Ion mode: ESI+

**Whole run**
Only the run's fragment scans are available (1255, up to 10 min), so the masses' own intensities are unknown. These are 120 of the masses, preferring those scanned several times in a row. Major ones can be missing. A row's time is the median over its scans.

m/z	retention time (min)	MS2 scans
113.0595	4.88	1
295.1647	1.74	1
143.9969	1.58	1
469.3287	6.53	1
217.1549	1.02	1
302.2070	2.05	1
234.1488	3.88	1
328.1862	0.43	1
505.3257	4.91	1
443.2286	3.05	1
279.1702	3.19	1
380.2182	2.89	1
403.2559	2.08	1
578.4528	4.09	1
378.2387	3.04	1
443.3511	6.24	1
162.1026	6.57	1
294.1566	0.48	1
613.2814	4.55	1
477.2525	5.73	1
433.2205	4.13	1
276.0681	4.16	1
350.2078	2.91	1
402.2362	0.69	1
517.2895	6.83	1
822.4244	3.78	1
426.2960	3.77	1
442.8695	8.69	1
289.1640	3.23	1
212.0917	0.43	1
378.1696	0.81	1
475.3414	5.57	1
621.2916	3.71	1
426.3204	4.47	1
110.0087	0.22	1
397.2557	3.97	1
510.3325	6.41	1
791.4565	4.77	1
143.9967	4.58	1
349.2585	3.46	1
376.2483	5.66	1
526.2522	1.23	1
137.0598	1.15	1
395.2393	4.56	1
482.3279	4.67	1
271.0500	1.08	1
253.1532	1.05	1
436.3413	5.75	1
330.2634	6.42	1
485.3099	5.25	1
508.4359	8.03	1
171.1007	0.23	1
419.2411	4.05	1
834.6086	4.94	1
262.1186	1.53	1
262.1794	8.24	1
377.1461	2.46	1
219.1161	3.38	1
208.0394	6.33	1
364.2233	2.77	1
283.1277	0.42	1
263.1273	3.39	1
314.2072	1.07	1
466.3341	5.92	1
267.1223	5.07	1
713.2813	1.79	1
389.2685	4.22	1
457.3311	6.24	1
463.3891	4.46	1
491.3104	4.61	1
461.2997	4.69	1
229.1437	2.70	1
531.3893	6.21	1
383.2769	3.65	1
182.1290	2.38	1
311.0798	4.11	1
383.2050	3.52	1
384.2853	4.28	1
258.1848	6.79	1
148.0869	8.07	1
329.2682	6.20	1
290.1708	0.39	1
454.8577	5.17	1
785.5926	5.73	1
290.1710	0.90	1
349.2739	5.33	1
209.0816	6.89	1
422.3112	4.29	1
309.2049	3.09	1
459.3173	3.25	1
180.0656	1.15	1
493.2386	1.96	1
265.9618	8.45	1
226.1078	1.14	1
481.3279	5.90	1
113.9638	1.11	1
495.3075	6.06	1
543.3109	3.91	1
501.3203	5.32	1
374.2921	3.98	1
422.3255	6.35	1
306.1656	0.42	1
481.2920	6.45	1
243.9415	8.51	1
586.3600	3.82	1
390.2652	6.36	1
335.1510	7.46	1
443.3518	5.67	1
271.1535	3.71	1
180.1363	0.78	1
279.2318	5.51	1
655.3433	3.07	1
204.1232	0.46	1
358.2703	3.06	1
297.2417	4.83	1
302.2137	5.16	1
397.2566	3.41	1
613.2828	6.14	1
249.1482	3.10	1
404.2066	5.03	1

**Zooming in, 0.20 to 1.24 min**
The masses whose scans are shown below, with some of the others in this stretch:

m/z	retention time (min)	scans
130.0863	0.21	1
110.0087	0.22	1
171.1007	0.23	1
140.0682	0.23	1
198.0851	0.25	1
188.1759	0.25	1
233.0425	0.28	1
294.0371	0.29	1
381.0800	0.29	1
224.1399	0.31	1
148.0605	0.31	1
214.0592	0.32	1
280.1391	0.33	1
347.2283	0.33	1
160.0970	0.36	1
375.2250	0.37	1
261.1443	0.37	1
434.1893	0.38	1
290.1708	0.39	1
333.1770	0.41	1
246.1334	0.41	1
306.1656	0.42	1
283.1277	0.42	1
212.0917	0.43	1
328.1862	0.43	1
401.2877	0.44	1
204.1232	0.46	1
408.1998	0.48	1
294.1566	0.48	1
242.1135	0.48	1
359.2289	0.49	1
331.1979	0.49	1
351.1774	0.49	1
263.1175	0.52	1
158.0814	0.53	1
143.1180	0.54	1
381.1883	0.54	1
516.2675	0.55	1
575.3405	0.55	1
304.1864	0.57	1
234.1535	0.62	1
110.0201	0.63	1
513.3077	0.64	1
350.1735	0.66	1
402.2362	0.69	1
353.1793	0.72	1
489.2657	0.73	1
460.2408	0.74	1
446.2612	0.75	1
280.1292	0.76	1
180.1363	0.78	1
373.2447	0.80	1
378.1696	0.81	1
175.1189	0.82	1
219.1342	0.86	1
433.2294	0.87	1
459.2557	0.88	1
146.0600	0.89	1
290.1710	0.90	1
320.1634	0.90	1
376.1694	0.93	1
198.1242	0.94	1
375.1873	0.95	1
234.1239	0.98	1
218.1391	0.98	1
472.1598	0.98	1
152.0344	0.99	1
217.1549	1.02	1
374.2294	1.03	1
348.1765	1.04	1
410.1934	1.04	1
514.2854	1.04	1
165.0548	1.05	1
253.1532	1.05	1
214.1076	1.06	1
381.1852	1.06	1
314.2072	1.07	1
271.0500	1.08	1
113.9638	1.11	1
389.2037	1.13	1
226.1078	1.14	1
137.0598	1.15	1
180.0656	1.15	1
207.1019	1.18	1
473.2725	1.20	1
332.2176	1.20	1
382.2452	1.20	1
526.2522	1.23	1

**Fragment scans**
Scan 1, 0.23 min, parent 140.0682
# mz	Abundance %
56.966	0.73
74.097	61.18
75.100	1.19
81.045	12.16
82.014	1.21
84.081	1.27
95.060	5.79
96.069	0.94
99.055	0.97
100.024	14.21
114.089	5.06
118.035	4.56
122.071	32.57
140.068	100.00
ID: Best ion formula, uncertain: C5H11NNaO2+. Possibly formed in the source. Some main peaks are unassigned, so the spectrum may be mixed.

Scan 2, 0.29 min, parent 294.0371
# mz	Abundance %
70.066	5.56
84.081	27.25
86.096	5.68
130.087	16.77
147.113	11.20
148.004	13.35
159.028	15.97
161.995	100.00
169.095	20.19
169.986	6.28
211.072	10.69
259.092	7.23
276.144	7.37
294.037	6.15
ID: Losses from the precursor: C5H8O4 to 161.995. By mass alone: 130.087 C6H12NO2+, 86.096 C5H12N+, 84.081 C5H10N+, 70.066 C4H8N+. Often a marker: 84.081 (lysine or pipecolate immonium); isomers are possible. No confident formula. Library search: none.

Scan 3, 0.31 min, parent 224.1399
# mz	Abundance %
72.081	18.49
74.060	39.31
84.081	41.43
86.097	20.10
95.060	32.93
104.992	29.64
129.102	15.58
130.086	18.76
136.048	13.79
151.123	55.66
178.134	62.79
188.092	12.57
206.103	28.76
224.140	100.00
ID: Likely formula C11H17N3O2 ([M+H]+, ion C11H18N3O2+). (p = 0.75).
Candidates for C11H17N3O2 [M+H]+, with the chance of each: CC(C)CC1NC(C(=O)O)Cc2[nH]cnc21, p=35%; 2-(cyclopentylamino)-3-(1H-imidazol-5-yl)propanoic acid, O=C(O)C(Cc1cnc[nH]1)NC1CCCC1, p=3%; CCCCC1NC(C(=O)O)Cc2[nH]cnc21 (in silico), p=3%; something else, p=59%
Fragment ions: m/z 72.081 C4H10N+ (C7H8N2O2 lost); m/z 74.060 C3H8NO+ (C8H10N2O lost); m/z 84.081 C5H10N+ (C6H8N2O2 lost); m/z 86.097 C5H12N+ (C6H6N2O2 lost); m/z 95.060 C5H7N2+ (C6H11NO2 lost); m/z 129.102 C6H13N2O+ (C5H5NO lost); m/z 130.086 C6H12NO2+ (C5H6N2 lost); m/z 151.123 C9H15N2+ (C2H3NO2 lost); m/z 178.134 C10H16N3+ (CH2O2 lost); m/z 224.140 C11H18N3O2+ (precursor)

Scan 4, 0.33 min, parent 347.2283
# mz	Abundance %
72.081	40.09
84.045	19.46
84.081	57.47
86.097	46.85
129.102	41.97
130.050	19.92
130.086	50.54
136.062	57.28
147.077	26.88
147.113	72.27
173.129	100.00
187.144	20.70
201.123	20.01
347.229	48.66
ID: Likely formula C15H30N4O5 ([M+H]+, ion C15H31N4O5+). (p = 0.95). Class: Polypeptides.
Candidates for C15H30N4O5 [M+H]+, with the chance of each: isoleucylseryllysine, CCC(C)C(N)C(=O)NC(CO)C(=O)NC(CCCCN)C(=O)O, p=13%; Leu-Ser-Lys, CC(C)CC(N)C(=O)NC(CO)C(=O)NC(CCCCN)C(=O)O, p=9%; serylisoleucyllysine, CCC(C)C(NC(=O)C(N)CO)C(=O)NC(CCCCN)C(=O)O, p=6%; serylleucyllysine, CC(C)CC(NC(=O)C(N)CO)C(=O)NC(CCCCN)C(=O)O, p=5%; something else, p=67%
Fragment ions: m/z 72.081 C4H10N+; m/z 84.045 C4H6NO+; m/z 84.081 C5H10N+; m/z 86.097 C5H12N+; m/z 129.102 C6H13N2O+; m/z 130.050 C5H8NO3+; m/z 130.086 C6H12NO2+; m/z 147.077 C5H11N2O3+; m/z 147.113 C6H15N2O2+; m/z 173.129 C8H17N2O2+ (C7H14N2O3 lost); m/z 187.144 C9H19N2O2+ (C6H12N2O3 lost); m/z 201.123 C9H17N2O3+ (C6H14N2O2 lost); m/z 347.229 C15H31N4O5+ (precursor)

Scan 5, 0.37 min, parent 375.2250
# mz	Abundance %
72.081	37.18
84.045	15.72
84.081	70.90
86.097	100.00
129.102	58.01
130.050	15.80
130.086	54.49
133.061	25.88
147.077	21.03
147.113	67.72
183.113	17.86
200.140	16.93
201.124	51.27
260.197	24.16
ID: By mass alone: 147.113 C6H15N2O2+, 147.077 C5H11N2O3+, 130.086 C6H12NO2+, 130.050 C5H8NO3+, 129.102 C6H13N2O+, 86.097 C5H12N+, 84.081 C5H10N+, 84.045 C4H6NO+, 72.081 C4H10N+. Often a marker: 86.097 (leucine or isoleucine immonium), 84.081 (lysine or pipecolate immonium), 84.045 (glutamate or glutamine fragment); isomers are possible. Formula candidates: C16H31N4O6+, score 0.13. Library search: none. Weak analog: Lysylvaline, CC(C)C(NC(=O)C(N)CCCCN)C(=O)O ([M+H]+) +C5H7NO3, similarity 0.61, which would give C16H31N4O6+.

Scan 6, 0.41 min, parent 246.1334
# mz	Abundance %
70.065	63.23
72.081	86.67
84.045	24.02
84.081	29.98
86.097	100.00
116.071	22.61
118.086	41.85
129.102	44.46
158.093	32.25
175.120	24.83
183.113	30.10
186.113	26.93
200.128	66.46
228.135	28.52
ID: Likely formula C11H19NO5 ([M+H]+, ion C11H20NO5+). (p = 0.79). Class: Carboxylic acids and derivatives.
Fragment ions: m/z 70.065 C4H8N+ (C7H12O5 lost); m/z 72.081 C4H10N+ (C7H10O5 lost); m/z 84.045 C4H6NO+ (C7H14O4 lost); m/z 84.081 C5H10N+ (C6H10O5 lost); m/z 86.097 C5H12N+ (C6H8O5 lost); m/z 116.071 C5H10NO2+ (C6H10O3 lost); m/z 118.086 C5H12NO2+ (C6H8O3 lost); m/z 186.113 C9H16NO3+ (C2H4O2 lost); m/z 200.128 C10H18NO3+ (CH2O2 lost)

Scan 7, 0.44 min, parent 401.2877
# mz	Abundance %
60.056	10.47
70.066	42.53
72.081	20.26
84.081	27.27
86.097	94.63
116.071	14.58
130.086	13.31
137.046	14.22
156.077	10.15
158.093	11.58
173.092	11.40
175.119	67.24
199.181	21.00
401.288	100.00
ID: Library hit: leucylisoleucylarginine; C18H36N6O4; [M+H]+; CCC(C)C(NC(=O)C(N)CC(C)C)C(=O)NC(CCCN=C(N)N)C(=O)O. Alternative with the same formula: leucylleucylarginine (CC(C)CC(N)C(=O)NC(CC(C)C)C(=O)NC(CCCN=C(N)N)C(=O)O). Class: Organic Polymers / Polypeptides.
Fragment ions: m/z 70.066 C4H8N+; m/z 72.081 C4H10N+; m/z 84.081 C5H10N+; m/z 86.097 C5H12N+; m/z 116.071 C5H10NO2+; m/z 130.086 C6H12NO2+; m/z 137.046 C5H5N4O+; m/z 156.077 C6H10N3O2+; m/z 158.093 C6H12N3O2+; m/z 173.092 C7H13N2O3+; m/z 175.119 C6H15N4O2+; m/z 199.181 C11H23N2O+; m/z 401.288 C18H37N6O4+ (precursor)

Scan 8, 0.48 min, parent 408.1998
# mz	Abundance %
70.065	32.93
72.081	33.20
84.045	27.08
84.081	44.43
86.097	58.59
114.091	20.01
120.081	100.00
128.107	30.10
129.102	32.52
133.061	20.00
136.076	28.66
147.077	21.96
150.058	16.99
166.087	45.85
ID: By mass alone: 147.077 C5H11N2O3+, 136.076 C8H10NO+, 128.107 C7H14NO+, 120.081 C8H10N+, 114.091 C6H12NO+, 86.097 C5H12N+, 84.081 C5H10N+, 84.045 C4H6NO+, 72.081 C4H10N+, 70.065 C4H8N+. Often a marker: 136.076 (tyrosine immonium), 120.081 (phenylalanine immonium), 86.097 (leucine or isoleucine immonium); isomers are possible. No confident formula. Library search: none.

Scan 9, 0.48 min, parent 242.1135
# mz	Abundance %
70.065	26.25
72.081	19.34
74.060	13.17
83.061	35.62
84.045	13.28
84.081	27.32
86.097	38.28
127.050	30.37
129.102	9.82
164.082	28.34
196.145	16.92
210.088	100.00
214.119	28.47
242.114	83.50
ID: Best ion formula, uncertain: C10H16N3O4+. (p = 0.70).
Candidates for C10H15N3O4 [M+H]+, with the chance of each: COCCC(=O)NC(Cc1cnc[nH]1)C(=O)O, p=49%; something else, p=51%
Fragment ions: m/z 70.065 C4H8N+ (C6H8N2O4 lost); m/z 72.081 C4H10N+ (C6H6N2O4 lost); m/z 74.060 C3H8NO+ (C7H8N2O3 lost); m/z 83.061 C4H7N2+ (C6H9NO4 lost); m/z 84.045 C4H6NO+ (C6H10N2O3 lost); m/z 84.081 C5H10N+ (C5H6N2O4 lost); m/z 86.097 C5H12N+ (C5H4N2O4 lost); m/z 127.050 C5H7N2O2+ (C5H9NO2 lost); m/z 129.102 C6H13N2O+ (C4H3NO3 lost); m/z 164.082 C8H10N3O+ (C2H6O3 lost); m/z 210.088 C9H12N3O3+ (CH4O lost); m/z 214.119 C9H16N3O3+ (CO lost); m/z 242.114 C10H16N3O4+ (precursor)

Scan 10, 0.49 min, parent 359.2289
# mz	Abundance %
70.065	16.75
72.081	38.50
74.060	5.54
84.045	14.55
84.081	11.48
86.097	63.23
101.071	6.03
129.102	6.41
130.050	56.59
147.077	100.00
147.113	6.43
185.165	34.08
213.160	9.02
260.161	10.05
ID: Likely formula C16H30N4O5 ([M+H]+, ion C16H31N4O5+). (p = 0.97). Class: Polypeptides.
Candidates for C16H30N4O5 [M+H]+, with the chance of each: Val-Leu-Gln, CC(C)CC(NC(=O)C(N)C(C)C)C(=O)NC(CCC(N)=O)C(=O)O, p=21%; Val-Ile-Gln, CCC(C)C(NC(=O)C(N)C(C)C)C(=O)NC(CCC(N)=O)C(=O)O, p=12%; something else, p=67%
Fragment ions: m/z 70.065 C4H8N+; m/z 72.081 C4H10N+; m/z 74.060 C3H8NO+; m/z 84.045 C4H6NO+; m/z 84.081 C5H10N+; m/z 86.097 C5H12N+; m/z 101.071 C4H9N2O+; m/z 129.102 C6H13N2O+; m/z 130.050 C5H8NO3+; m/z 147.077 C5H11N2O3+; m/z 147.113 C6H15N2O2+; m/z 185.165 C10H21N2O+ (C6H10N2O4 lost); m/z 213.160 C11H21N2O2+ (C5H10N2O3 lost); m/z 260.161 C11H22N3O4+ (C5H9NO lost)

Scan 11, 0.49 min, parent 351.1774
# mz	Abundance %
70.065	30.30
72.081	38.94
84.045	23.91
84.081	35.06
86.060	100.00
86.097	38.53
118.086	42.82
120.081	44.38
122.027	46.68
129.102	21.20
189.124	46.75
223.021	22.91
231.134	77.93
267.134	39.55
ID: Likely formula C14H26N2O8 ([M+H]+, ion C14H27N2O8+). (p = 0.87).
Fragment ions: m/z 70.065 C4H8N+; m/z 72.081 C4H10N+; m/z 84.045 C4H6NO+; m/z 84.081 C5H10N+; m/z 86.060 C4H8NO+; m/z 86.097 C5H12N+; m/z 118.086 C5H12NO2+; m/z 120.081 C8H10N+; m/z 129.102 C6H13N2O+; m/z 189.124 C8H17N2O3+ (C6H10O5 lost); m/z 231.134 C10H19N2O4+ (C4H8O4 lost); m/z 267.134 C13H19N2O4+

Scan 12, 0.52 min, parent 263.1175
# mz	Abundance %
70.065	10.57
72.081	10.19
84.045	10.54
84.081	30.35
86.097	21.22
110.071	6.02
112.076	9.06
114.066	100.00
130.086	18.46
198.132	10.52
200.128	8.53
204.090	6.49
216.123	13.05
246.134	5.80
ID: [M+H]+ of C9H18N4O3S; probably CSCCC(NC(=O)CN(C)C(=N)N)C(=O)O or a near isomer. (p = 0.73).
Fragment ions: m/z 70.065 C4H8N+ (C5H11N3O3S lost); m/z 72.081 C4H10N+ (C5H9N3O3S lost); m/z 84.045 C4H6NO+ (C5H13N3O2S lost); m/z 84.081 C5H10N+ (C4H9N3O3S lost); m/z 86.097 C5H12N+ (C4H7N3O3S lost); m/z 110.071 C5H8N3+ (C4H11NO3S lost); m/z 112.076 C6H10NO+ (C3H9N3O2S lost); m/z 114.066 C4H8N3O+ (C5H11NO2S lost); m/z 130.086 C6H12NO2+ (C3H7N3OS lost)

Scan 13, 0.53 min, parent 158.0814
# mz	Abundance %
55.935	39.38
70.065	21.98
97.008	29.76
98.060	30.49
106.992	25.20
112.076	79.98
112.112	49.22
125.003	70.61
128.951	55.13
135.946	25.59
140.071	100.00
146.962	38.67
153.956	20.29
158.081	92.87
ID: Likely N-acetylproline, CC(=O)N1CCCC1C(=O)O (C7H11NO3, [M+H]+). Some main peaks are unassigned, so the spectrum may be mixed.

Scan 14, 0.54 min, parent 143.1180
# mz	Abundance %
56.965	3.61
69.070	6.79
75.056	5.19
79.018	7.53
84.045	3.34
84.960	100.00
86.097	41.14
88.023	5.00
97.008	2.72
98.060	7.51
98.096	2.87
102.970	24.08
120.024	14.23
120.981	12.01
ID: Best ion formula, uncertain: C7H15N2O+. Some main peaks are unassigned, so the spectrum may be mixed.

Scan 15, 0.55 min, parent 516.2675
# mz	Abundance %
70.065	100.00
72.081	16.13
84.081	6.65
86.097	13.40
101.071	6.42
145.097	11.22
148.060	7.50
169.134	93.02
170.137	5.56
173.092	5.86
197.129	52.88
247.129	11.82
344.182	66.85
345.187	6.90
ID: By mass alone: 145.097 C6H13N2O2+, 101.071 C4H9N2O+, 86.097 C5H12N+, 84.081 C5H10N+, 72.081 C4H10N+, 70.065 C4H8N+. Often a marker: 70.065 (proline immonium); isomers are possible. No confident formula. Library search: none.

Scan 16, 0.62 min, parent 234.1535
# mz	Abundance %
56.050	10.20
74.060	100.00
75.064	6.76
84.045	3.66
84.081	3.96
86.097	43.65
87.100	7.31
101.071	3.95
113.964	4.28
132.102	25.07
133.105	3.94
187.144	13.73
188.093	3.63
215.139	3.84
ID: Likely formula C10H20N2O4 ([M+H]+, ion C10H21N2O4+). (p = 0.90) Class: Carboxylic acids and derivatives. The selected precursor is its M+1 isotope peak.

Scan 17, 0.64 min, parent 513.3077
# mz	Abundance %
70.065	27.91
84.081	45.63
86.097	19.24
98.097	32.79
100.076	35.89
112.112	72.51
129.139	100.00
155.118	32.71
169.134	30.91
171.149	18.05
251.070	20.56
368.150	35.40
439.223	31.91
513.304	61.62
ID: By mass alone: 171.149 C9H19N2O+, 169.134 C9H17N2O+, 155.118 C8H15N2O+, 129.139 C7H17N2+, 112.112 C7H14N+, 100.076 C5H10NO+, 98.097 C6H12N+, 86.097 C5H12N+, 84.081 C5H10N+, 70.065 C4H8N+. Often a marker: 86.097 (leucine or isoleucine immonium), 84.081 (lysine or pipecolate immonium), 70.065 (proline immonium); isomers are possible. No confident formula. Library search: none.

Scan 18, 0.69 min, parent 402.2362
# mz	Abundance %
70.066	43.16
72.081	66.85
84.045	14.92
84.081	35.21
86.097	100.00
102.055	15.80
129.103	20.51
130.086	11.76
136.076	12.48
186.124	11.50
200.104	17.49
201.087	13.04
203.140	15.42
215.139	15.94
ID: By mass alone: 136.076 C8H10NO+, 130.086 C6H12NO2+, 129.103 C6H13N2O+, 102.055 C4H8NO2+, 86.097 C5H12N+, 84.081 C5H10N+, 84.045 C4H6NO+, 72.081 C4H10N+, 70.066 C4H8N+. Often a marker: 86.097 (leucine or isoleucine immonium), 84.081 (lysine or pipecolate immonium), 70.066 (proline immonium); isomers are possible. No confident formula. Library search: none.

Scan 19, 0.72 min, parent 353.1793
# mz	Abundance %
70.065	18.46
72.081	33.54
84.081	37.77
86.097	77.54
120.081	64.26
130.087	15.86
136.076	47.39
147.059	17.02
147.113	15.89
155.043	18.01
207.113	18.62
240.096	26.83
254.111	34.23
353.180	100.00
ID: Likely formula C14H26N4O5 ([M+Na]+, ion C14H26N4NaO5+). This ion alone may not settle the call. (p = 0.77).
Fragment ions: m/z 70.065 C4H8N+; m/z 72.081 C4H10N+; m/z 84.081 C5H10N+; m/z 86.097 C5H12N+; m/z 120.081 C8H10N+; m/z 130.087 C6H12NO2+; m/z 136.076 C8H10NO+; m/z 147.113 C6H15N2O2+; m/z 155.043 C4H8N2NaO3+ (C10H18N2O2 lost); m/z 207.113 C11H15N2O2+; m/z 240.096 C8H15N3NaO4+ (C6H11NO lost); m/z 254.111 C9H17N3NaO4+ (C5H9NO lost); m/z 353.180 C14H26N4NaO5+ (precursor)

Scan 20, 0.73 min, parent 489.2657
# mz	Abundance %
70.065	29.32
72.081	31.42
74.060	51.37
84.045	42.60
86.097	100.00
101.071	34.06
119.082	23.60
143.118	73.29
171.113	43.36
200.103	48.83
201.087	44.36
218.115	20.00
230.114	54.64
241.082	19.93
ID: Likely formula C20H36N6O8 ([M+H]+, ion C20H37N6O8+). (p = 0.77).
Fragment ions: m/z 70.065 C4H8N+; m/z 72.081 C4H10N+; m/z 74.060 C3H8NO+; m/z 84.045 C4H6NO+; m/z 86.097 C5H12N+; m/z 101.071 C4H9N2O+; m/z 119.082 C4H11N2O2+; m/z 143.118 C7H15N2O+; m/z 171.113 C8H15N2O2+; m/z 200.103 C8H14N3O3+; m/z 201.087 C8H13N2O4+; m/z 230.114 C9H16N3O4+

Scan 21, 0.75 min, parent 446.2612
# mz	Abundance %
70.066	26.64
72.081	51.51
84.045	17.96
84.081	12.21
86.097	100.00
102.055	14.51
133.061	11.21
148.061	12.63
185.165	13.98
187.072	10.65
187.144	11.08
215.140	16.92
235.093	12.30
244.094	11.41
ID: Likely formula C19H35N5O7 ([M+H]+, ion C19H36N5O7+). A better scan would help confirm this. (p = 0.86).
Fragment ions: m/z 70.066 C4H8N+; m/z 72.081 C4H10N+; m/z 84.045 C4H6NO+; m/z 84.081 C5H10N+; m/z 86.097 C5H12N+; m/z 102.055 C4H8NO2+; m/z 133.061 C4H9N2O3+; m/z 148.061 C5H10NO4+; m/z 185.165 C10H21N2O+; m/z 187.072 C7H11N2O4+; m/z 187.144 C9H19N2O2+; m/z 215.140 C10H19N2O3+; m/z 235.093 C8H15N2O6+

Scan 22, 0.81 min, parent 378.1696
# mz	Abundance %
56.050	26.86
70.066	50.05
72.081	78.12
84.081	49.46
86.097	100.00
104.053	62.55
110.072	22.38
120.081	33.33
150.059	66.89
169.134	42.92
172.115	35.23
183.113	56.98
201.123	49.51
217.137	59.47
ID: Tentatively Glu-Val-Met, CSCCC(NC(=O)C(NC(=O)C(N)CCC(=O)O)C(C)C)C(=O)O or a related isomer (C15H27N3O6S, [M+H]+). (p = 0.53).
Fragment ions: m/z 56.050 C3H6N+; m/z 70.066 C4H8N+; m/z 72.081 C4H10N+; m/z 84.081 C5H10N+; m/z 86.097 C5H12N+; m/z 104.053 C4H10NS+; m/z 110.072 C5H8N3+; m/z 120.081 C8H10N+; m/z 150.059 C5H12NO2S+; m/z 169.134 C9H17N2O+; m/z 172.115 C9H18NS+; m/z 183.113 C9H15N2O2+ (C6H13NO4S lost); m/z 201.123 C9H17N2O3+ (C6H11NO3S lost); m/z 217.137 C10H21N2OS+ (C5H7NO5 lost)

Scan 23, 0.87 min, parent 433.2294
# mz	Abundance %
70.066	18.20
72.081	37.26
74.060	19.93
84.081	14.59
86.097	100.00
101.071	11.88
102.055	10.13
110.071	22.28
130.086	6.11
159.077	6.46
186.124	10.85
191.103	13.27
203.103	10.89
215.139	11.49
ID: Best ion formula, uncertain: C18H33N4O8+. (p = 0.69).
Fragment ions: m/z 70.066 C4H8N+; m/z 72.081 C4H10N+; m/z 74.060 C3H8NO+; m/z 84.081 C5H10N+; m/z 86.097 C5H12N+; m/z 101.071 C4H9N2O+; m/z 102.055 C4H8NO2+; m/z 110.071 C5H8N3+; m/z 130.086 C6H12NO2+; m/z 159.077 C6H11N2O3+; m/z 186.124 C8H16N3O2+; m/z 191.103 C7H15N2O4+; m/z 203.103 C8H15N2O4+; m/z 215.139 C10H19N2O3+

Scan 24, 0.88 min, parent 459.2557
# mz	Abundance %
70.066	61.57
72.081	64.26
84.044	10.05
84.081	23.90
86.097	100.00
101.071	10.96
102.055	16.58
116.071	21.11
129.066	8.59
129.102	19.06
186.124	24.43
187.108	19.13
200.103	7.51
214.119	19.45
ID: Likely formula C19H34N6O7 ([M+H]+, ion C19H35N6O7+). (p = 0.91). Class: Polypeptides. A better scan would help confirm this.
Fragment ions: m/z 70.066 C4H8N+; m/z 72.081 C4H10N+; m/z 84.044 C4H6NO+; m/z 84.081 C5H10N+; m/z 86.097 C5H12N+; m/z 101.071 C4H9N2O+; m/z 102.055 C4H8NO2+; m/z 116.071 C5H10NO2+; m/z 129.066 C5H9N2O2+; m/z 129.102 C6H13N2O+; m/z 186.124 C8H16N3O2+; m/z 187.108 C8H15N2O3+; m/z 200.103 C8H14N3O3+; m/z 214.119 C9H16N3O3+

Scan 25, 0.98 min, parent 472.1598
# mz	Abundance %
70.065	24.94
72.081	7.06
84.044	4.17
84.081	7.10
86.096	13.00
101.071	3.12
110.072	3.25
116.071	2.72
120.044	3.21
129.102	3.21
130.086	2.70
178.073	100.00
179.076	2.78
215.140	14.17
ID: Tentatively 10-Formyldihydrofolate, Nc1nc2c(c(=O)[nH]1)N=C(CN(C=O)c1ccc(C(=O)NC(CCC(=O)O)C(=O)O)cc1)CN2 (C20H21N7O7, [M+H]+). (p = 0.67).
Candidates for C20H21N7O7 [M+H]+, with the chance of each: 10-Formyldihydrofolate, Nc1nc2c(c(=O)[nH]1)N=C(CN(C=O)c1ccc(C(=O)NC(CCC(=O)O)C(=O)O)cc1)CN2, p=67%; Nc1nc2c(c(=O)[nH]1)N=C(CNc1ccc(C(=O)NC(CCC(=O)OC=O)C(=O)O)cc1)CN2, p=7%; Nc1nc2c(c(=O)[nH]1)N(C=O)C(CNc1ccc(C(=O)NC(CCC(=O)O)C(=O)O)cc1)C=N2, p=5%; Nc1nc2c(c(=O)[nH]1)N=C(CNc1ccc(C(=O)N(C=O)C(CCC(=O)O)C(=O)O)cc1)CN2, p=4%; something else, p=17%
Fragment ions: m/z 70.065 C4H8N+; m/z 72.081 C4H10N+; m/z 84.044 C4H6NO+; m/z 84.081 C5H10N+; m/z 86.096 C5H12N+; m/z 178.073 C7H8N5O+

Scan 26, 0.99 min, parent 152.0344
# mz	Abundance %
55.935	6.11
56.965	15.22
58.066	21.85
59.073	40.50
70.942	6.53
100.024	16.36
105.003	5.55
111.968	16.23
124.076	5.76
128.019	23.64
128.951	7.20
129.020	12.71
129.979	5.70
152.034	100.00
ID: Best ion formula, uncertain: C7H6NO3+. Possibly formed in the source.

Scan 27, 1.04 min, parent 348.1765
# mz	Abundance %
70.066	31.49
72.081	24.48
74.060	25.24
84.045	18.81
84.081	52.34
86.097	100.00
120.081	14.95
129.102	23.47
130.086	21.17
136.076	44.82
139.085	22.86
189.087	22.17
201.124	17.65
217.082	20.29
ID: Tentatively Ser-Leu-Glu, CC(C)CC(NC(=O)C(N)CO)C(=O)NC(CCC(=O)O)C(=O)O or a related isomer (C14H25N3O7, [M+H]+). (p = 0.51).
Fragment ions: m/z 70.066 C4H8N+; m/z 72.081 C4H10N+; m/z 74.060 C3H8NO+; m/z 84.045 C4H6NO+; m/z 84.081 C5H10N+; m/z 86.097 C5H12N+; m/z 120.081 C8H10N+; m/z 129.102 C6H13N2O+; m/z 130.086 C6H12NO2+; m/z 136.076 C8H10NO+; m/z 189.087 C7H13N2O4+ (C7H13NO3 lost); m/z 201.124 C9H17N2O3+ (C5H9NO4 lost); m/z 217.082 C8H13N2O5+ (C6H13NO2 lost)

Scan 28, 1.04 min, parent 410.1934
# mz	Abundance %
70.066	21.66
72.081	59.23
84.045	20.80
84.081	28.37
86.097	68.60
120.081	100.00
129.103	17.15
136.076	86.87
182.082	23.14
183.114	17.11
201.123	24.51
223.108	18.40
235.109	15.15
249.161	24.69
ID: Best ion formula, uncertain: C19H28N3O7+. A better scan would help confirm this. (p = 0.67).
Candidates for C19H27N3O7 [M+H]+, with the chance of each: Val-Glu-Tyr, CC(C)C(N)C(=O)NC(CCC(=O)O)C(=O)NC(Cc1ccc(O)cc1)C(=O)O, p=30%; Glu-Val-Tyr, CC(C)C(NC(=O)C(N)CCC(=O)O)C(=O)NC(Cc1ccc(O)cc1)C(=O)O, p=5%; something else, p=65%
Fragment ions: m/z 70.066 C4H8N+; m/z 72.081 C4H10N+; m/z 84.045 C4H6NO+; m/z 84.081 C5H10N+; m/z 86.097 C5H12N+; m/z 120.081 C8H10N+; m/z 129.103 C6H13N2O+; m/z 136.076 C8H10NO+; m/z 182.082 C9H12NO3+; m/z 183.114 C9H15N2O2+; m/z 201.123 C9H17N2O3+; m/z 223.108 C11H15N2O3+ (C8H13NO4 lost); m/z 235.109 C12H15N2O3+ (C7H13NO4 lost); m/z 249.161 C14H21N2O2+ (C5H7NO5 lost)

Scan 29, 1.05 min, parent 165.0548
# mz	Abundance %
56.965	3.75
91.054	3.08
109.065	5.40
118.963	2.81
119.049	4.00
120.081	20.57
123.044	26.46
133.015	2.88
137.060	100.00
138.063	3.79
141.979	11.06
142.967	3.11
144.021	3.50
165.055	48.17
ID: Losses from the precursor: CO to 137.060, C2H2O to 123.044. Formula candidates: C9H9O3+, score 0.91. Assuming C9H9O3+: fragment formulas: 137.060 C8H9O2+, 123.044 C7H7O2+, 119.049 C8H7O+, 109.065 C7H9O+. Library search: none.

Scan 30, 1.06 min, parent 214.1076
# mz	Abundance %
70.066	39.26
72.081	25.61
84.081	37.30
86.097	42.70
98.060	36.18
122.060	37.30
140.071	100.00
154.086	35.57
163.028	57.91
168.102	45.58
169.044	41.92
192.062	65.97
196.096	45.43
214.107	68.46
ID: Likely formula C10H15NO4 ([M+H]+, ion C10H16NO4+). (p = 0.83).
Candidates for C10H15NO4 [M+H]+, with the chance of each: kainic acid, C=C(C)C1CNC(C(=O)O)C1CC(=O)O, p=7%; 1-(3-oxopentanoyl)pyrrolidine-2-carboxylic acid, CCC(=O)CC(=O)N1CCCC1C(=O)O, p=3%; something else, p=90%
Fragment ions: m/z 70.066 C4H8N+ (C6H8O4 lost); m/z 72.081 C4H10N+ (C6H6O4 lost); m/z 84.081 C5H10N+ (C5H6O4 lost); m/z 86.097 C5H12N+ (C5H4O4 lost); m/z 98.060 C5H8NO+ (C5H8O3 lost); m/z 122.060 C7H8NO+ (C3H8O3 lost); m/z 140.071 C7H10NO2+ (C3H6O2 lost); m/z 154.086 C8H12NO2+ (C2H4O2 lost); m/z 168.102 C9H14NO2+ (CH2O2 lost); m/z 196.096 C10H14NO3+ (H2O lost); m/z 214.107 C10H16NO4+ (precursor)

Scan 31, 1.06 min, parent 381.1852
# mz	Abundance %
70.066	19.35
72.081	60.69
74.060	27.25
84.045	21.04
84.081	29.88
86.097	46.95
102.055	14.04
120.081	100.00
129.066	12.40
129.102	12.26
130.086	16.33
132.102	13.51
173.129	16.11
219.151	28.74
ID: Likely formula C15H28N2O9 ([M+H]+, ion C15H29N2O9+). (p = 0.86). Class: Carboxylic acids and derivatives. A better scan would help confirm this.
Fragment ions: m/z 70.066 C4H8N+; m/z 72.081 C4H10N+; m/z 74.060 C3H8NO+; m/z 84.045 C4H6NO+; m/z 84.081 C5H10N+; m/z 86.097 C5H12N+; m/z 102.055 C4H8NO2+; m/z 120.081 C8H10N+; m/z 129.066 C5H9N2O2+; m/z 129.102 C6H13N2O+; m/z 130.086 C6H12NO2+; m/z 132.102 C6H14NO2+; m/z 173.129 C8H17N2O2+

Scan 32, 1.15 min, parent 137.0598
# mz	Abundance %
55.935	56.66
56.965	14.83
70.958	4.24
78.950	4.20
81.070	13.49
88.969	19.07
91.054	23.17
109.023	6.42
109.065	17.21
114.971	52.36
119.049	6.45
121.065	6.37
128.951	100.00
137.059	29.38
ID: Composition C8H9O2+; not identified further. Some main peaks are unassigned, so the spectrum may be mixed.

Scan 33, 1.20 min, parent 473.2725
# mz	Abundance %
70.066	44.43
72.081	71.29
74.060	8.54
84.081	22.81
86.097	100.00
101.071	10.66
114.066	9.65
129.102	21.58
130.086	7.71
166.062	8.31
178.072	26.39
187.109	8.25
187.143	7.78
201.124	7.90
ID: Best ion formula, uncertain: C20H37N6O7+. (p = 0.66).
Fragment ions: m/z 70.066 C4H8N+; m/z 72.081 C4H10N+; m/z 74.060 C3H8NO+; m/z 84.081 C5H10N+; m/z 86.097 C5H12N+; m/z 101.071 C4H9N2O+; m/z 114.066 C4H8N3O+; m/z 129.102 C6H13N2O+; m/z 130.086 C6H12NO2+; m/z 166.062 C7H8N3O2+; m/z 178.072 C7H8N5O+; m/z 187.109 C8H15N2O3+; m/z 201.124 C9H17N2O3+

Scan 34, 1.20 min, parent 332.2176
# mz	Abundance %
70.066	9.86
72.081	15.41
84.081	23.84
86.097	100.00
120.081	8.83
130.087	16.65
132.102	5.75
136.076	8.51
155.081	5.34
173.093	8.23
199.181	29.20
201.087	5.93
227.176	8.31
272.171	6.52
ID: Likely formula C15H29N3O5 ([M+H]+, ion C15H30N3O5+). (p = 0.98).
Candidates for C15H29N3O5 [M+H]+, with the chance of each: Leu-Leu-Ser, CC(C)CC(N)C(=O)NC(CC(C)C)C(=O)NC(CO)C(=O)O, p=15%; Ile-Leu-Ser, CCC(C)C(N)C(=O)NC(CC(C)C)C(=O)NC(CO)C(=O)O, p=7%; Leu-Ile-Ser, CCC(C)C(NC(=O)C(N)CC(C)C)C(=O)NC(CO)C(=O)O, p=6%; something else, p=72%
Fragment ions: m/z 70.066 C4H8N+; m/z 72.081 C4H10N+; m/z 84.081 C5H10N+; m/z 86.097 C5H12N+; m/z 120.081 C8H10N+; m/z 130.087 C6H12NO2+; m/z 132.102 C6H14NO2+; m/z 136.076 C8H10NO+; m/z 155.081 C7H11N2O2+ (C8H19NO3 lost); m/z 173.093 C7H13N2O3+ (C8H17NO2 lost); m/z 199.181 C11H23N2O+ (C4H7NO4 lost); m/z 201.087 C8H13N2O4+ (C7H17NO lost); m/z 227.176 C12H23N2O2+ (C3H7NO3 lost)

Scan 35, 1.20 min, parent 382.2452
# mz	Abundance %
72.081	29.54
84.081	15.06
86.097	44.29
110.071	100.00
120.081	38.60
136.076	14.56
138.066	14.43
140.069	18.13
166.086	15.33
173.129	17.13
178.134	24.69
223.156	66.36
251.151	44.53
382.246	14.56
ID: Tentatively CCC(C)C(NC(=O)C(Cc1cnc[nH]1)NC(=O)C(N)CC(C)C)C(=O)O or a related isomer (C18H31N5O4, [M+H]+). (p = 0.52).
Fragment ions: m/z 72.081 C4H10N+; m/z 84.081 C5H10N+; m/z 86.097 C5H12N+; m/z 110.071 C5H8N3+; m/z 120.081 C8H10N+; m/z 136.076 C8H10NO+; m/z 138.066 C6H8N3O+; m/z 140.069 C5H8N4O+•; m/z 166.086 C9H12NO2+; m/z 173.129 C8H17N2O2+; m/z 178.134 C10H16N3+; m/z 223.156 C11H19N4O+ (C7H13NO3 lost); m/z 251.151 C12H19N4O2+ (C6H13NO2 lost); m/z 382.246 C18H32N5O4+ (precursor)

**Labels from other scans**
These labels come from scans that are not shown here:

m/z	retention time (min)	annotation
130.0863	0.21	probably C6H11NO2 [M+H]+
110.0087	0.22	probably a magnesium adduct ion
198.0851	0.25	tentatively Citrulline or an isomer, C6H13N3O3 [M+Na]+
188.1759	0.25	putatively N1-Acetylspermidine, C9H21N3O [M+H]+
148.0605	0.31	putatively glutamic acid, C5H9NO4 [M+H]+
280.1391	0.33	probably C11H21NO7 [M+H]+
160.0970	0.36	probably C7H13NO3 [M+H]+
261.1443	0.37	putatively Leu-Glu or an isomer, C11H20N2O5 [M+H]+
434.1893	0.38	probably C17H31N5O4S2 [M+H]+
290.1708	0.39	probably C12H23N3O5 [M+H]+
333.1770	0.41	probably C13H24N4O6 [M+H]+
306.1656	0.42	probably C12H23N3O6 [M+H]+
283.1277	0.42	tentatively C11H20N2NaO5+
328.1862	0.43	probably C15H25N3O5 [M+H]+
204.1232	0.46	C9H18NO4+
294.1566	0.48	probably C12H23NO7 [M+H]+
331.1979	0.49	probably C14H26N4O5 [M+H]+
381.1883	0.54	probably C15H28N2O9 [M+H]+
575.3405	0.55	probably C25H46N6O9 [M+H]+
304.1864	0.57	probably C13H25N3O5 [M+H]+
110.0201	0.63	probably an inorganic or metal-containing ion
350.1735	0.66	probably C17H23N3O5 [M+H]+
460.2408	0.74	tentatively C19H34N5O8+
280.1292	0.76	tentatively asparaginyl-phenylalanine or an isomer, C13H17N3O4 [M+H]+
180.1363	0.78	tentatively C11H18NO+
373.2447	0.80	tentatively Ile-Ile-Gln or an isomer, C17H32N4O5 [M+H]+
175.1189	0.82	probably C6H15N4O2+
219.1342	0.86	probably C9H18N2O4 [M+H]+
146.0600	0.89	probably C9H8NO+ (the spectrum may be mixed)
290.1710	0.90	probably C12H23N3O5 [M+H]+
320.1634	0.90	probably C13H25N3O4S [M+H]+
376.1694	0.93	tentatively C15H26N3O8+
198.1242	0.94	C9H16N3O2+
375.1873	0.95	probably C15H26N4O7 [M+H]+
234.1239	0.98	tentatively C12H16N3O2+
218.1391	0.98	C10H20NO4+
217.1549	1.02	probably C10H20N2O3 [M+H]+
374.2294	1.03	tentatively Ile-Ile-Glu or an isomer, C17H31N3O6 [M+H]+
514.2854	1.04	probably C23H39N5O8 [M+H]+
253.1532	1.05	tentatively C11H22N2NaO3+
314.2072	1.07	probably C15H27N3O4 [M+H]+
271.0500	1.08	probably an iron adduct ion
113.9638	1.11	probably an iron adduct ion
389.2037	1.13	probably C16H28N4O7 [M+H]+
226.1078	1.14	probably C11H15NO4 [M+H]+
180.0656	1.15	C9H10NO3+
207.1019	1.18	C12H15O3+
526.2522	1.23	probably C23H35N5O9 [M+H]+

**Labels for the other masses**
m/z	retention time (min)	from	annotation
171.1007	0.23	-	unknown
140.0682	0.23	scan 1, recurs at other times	tentatively C5H11NNaO2+ (the spectrum may be mixed) (perhaps background, or a peak's tail)
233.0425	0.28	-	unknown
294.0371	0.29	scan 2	unknown
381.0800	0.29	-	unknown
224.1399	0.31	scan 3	probably C11H17N3O2 [M+H]+
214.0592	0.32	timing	probably [M+K]+ of the molecule that gives 198.0851 (tentatively Citrulline or an isomer)
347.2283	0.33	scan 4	probably C15H30N4O5 [M+H]+
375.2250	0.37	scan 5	unknown
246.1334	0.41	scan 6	probably C11H19NO5 [M+H]+
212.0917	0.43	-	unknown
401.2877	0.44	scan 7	putatively leucylisoleucylarginine or an isomer, C18H36N6O4 [M+H]+
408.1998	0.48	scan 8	unknown
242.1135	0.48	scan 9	tentatively C10H16N3O4+
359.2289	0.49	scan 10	probably C16H30N4O5 [M+H]+
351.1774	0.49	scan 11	probably C14H26N2O8 [M+H]+
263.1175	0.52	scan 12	likely CSCCC(NC(=O)CN(C)C(=N)N)C(=O)O or an isomer, C9H18N4O3S [M+H]+
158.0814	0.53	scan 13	likely N-acetylproline, C7H11NO3 [M+H]+ (the spectrum may be mixed)
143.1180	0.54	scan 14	tentatively C7H15N2O+ (the spectrum may be mixed)
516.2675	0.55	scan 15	unknown
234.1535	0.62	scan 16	perhaps an isotope peak of C10H21N2O4+
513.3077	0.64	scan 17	unknown
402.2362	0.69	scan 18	unknown
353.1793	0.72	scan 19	probably C14H26N4O5 [M+Na]+
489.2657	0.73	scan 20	probably C20H36N6O8 [M+H]+
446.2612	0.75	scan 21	probably C19H35N5O7 [M+H]+
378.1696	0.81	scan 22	tentatively Glu-Val-Met or an isomer, C15H27N3O6S [M+H]+
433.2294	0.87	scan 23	tentatively C18H33N4O8+
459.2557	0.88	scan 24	probably C19H34N6O7 [M+H]+
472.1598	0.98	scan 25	tentatively 10-Formyldihydrofolate, C20H21N7O7 [M+H]+
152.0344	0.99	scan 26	tentatively C7H6NO3+
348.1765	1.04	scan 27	tentatively Ser-Leu-Glu or an isomer, C14H25N3O7 [M+H]+
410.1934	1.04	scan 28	tentatively C19H28N3O7+
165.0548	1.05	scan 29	unknown
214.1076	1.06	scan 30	probably C10H15NO4 [M+H]+
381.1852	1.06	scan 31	probably C15H28N2O9 [M+H]+
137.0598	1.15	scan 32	probably C8H9O2+ (the spectrum may be mixed)
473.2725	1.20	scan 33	tentatively C20H37N6O7+
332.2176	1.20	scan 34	probably C15H29N3O5 [M+H]+
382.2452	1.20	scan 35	tentatively CCC(C)C(NC(=O)C(Cc1cnc[nH]1)NC(=O)C(N)CC(C)C)C(=O)O or an isomer, C18H31N5O4 [M+H]+

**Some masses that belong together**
- At 0.25 min, 2 masses probably come from one molecule, tentatively Citrulline or an isomer (C6H13N3O3): 198.0851 [M+Na]+ and 214.0592 [M+K]+.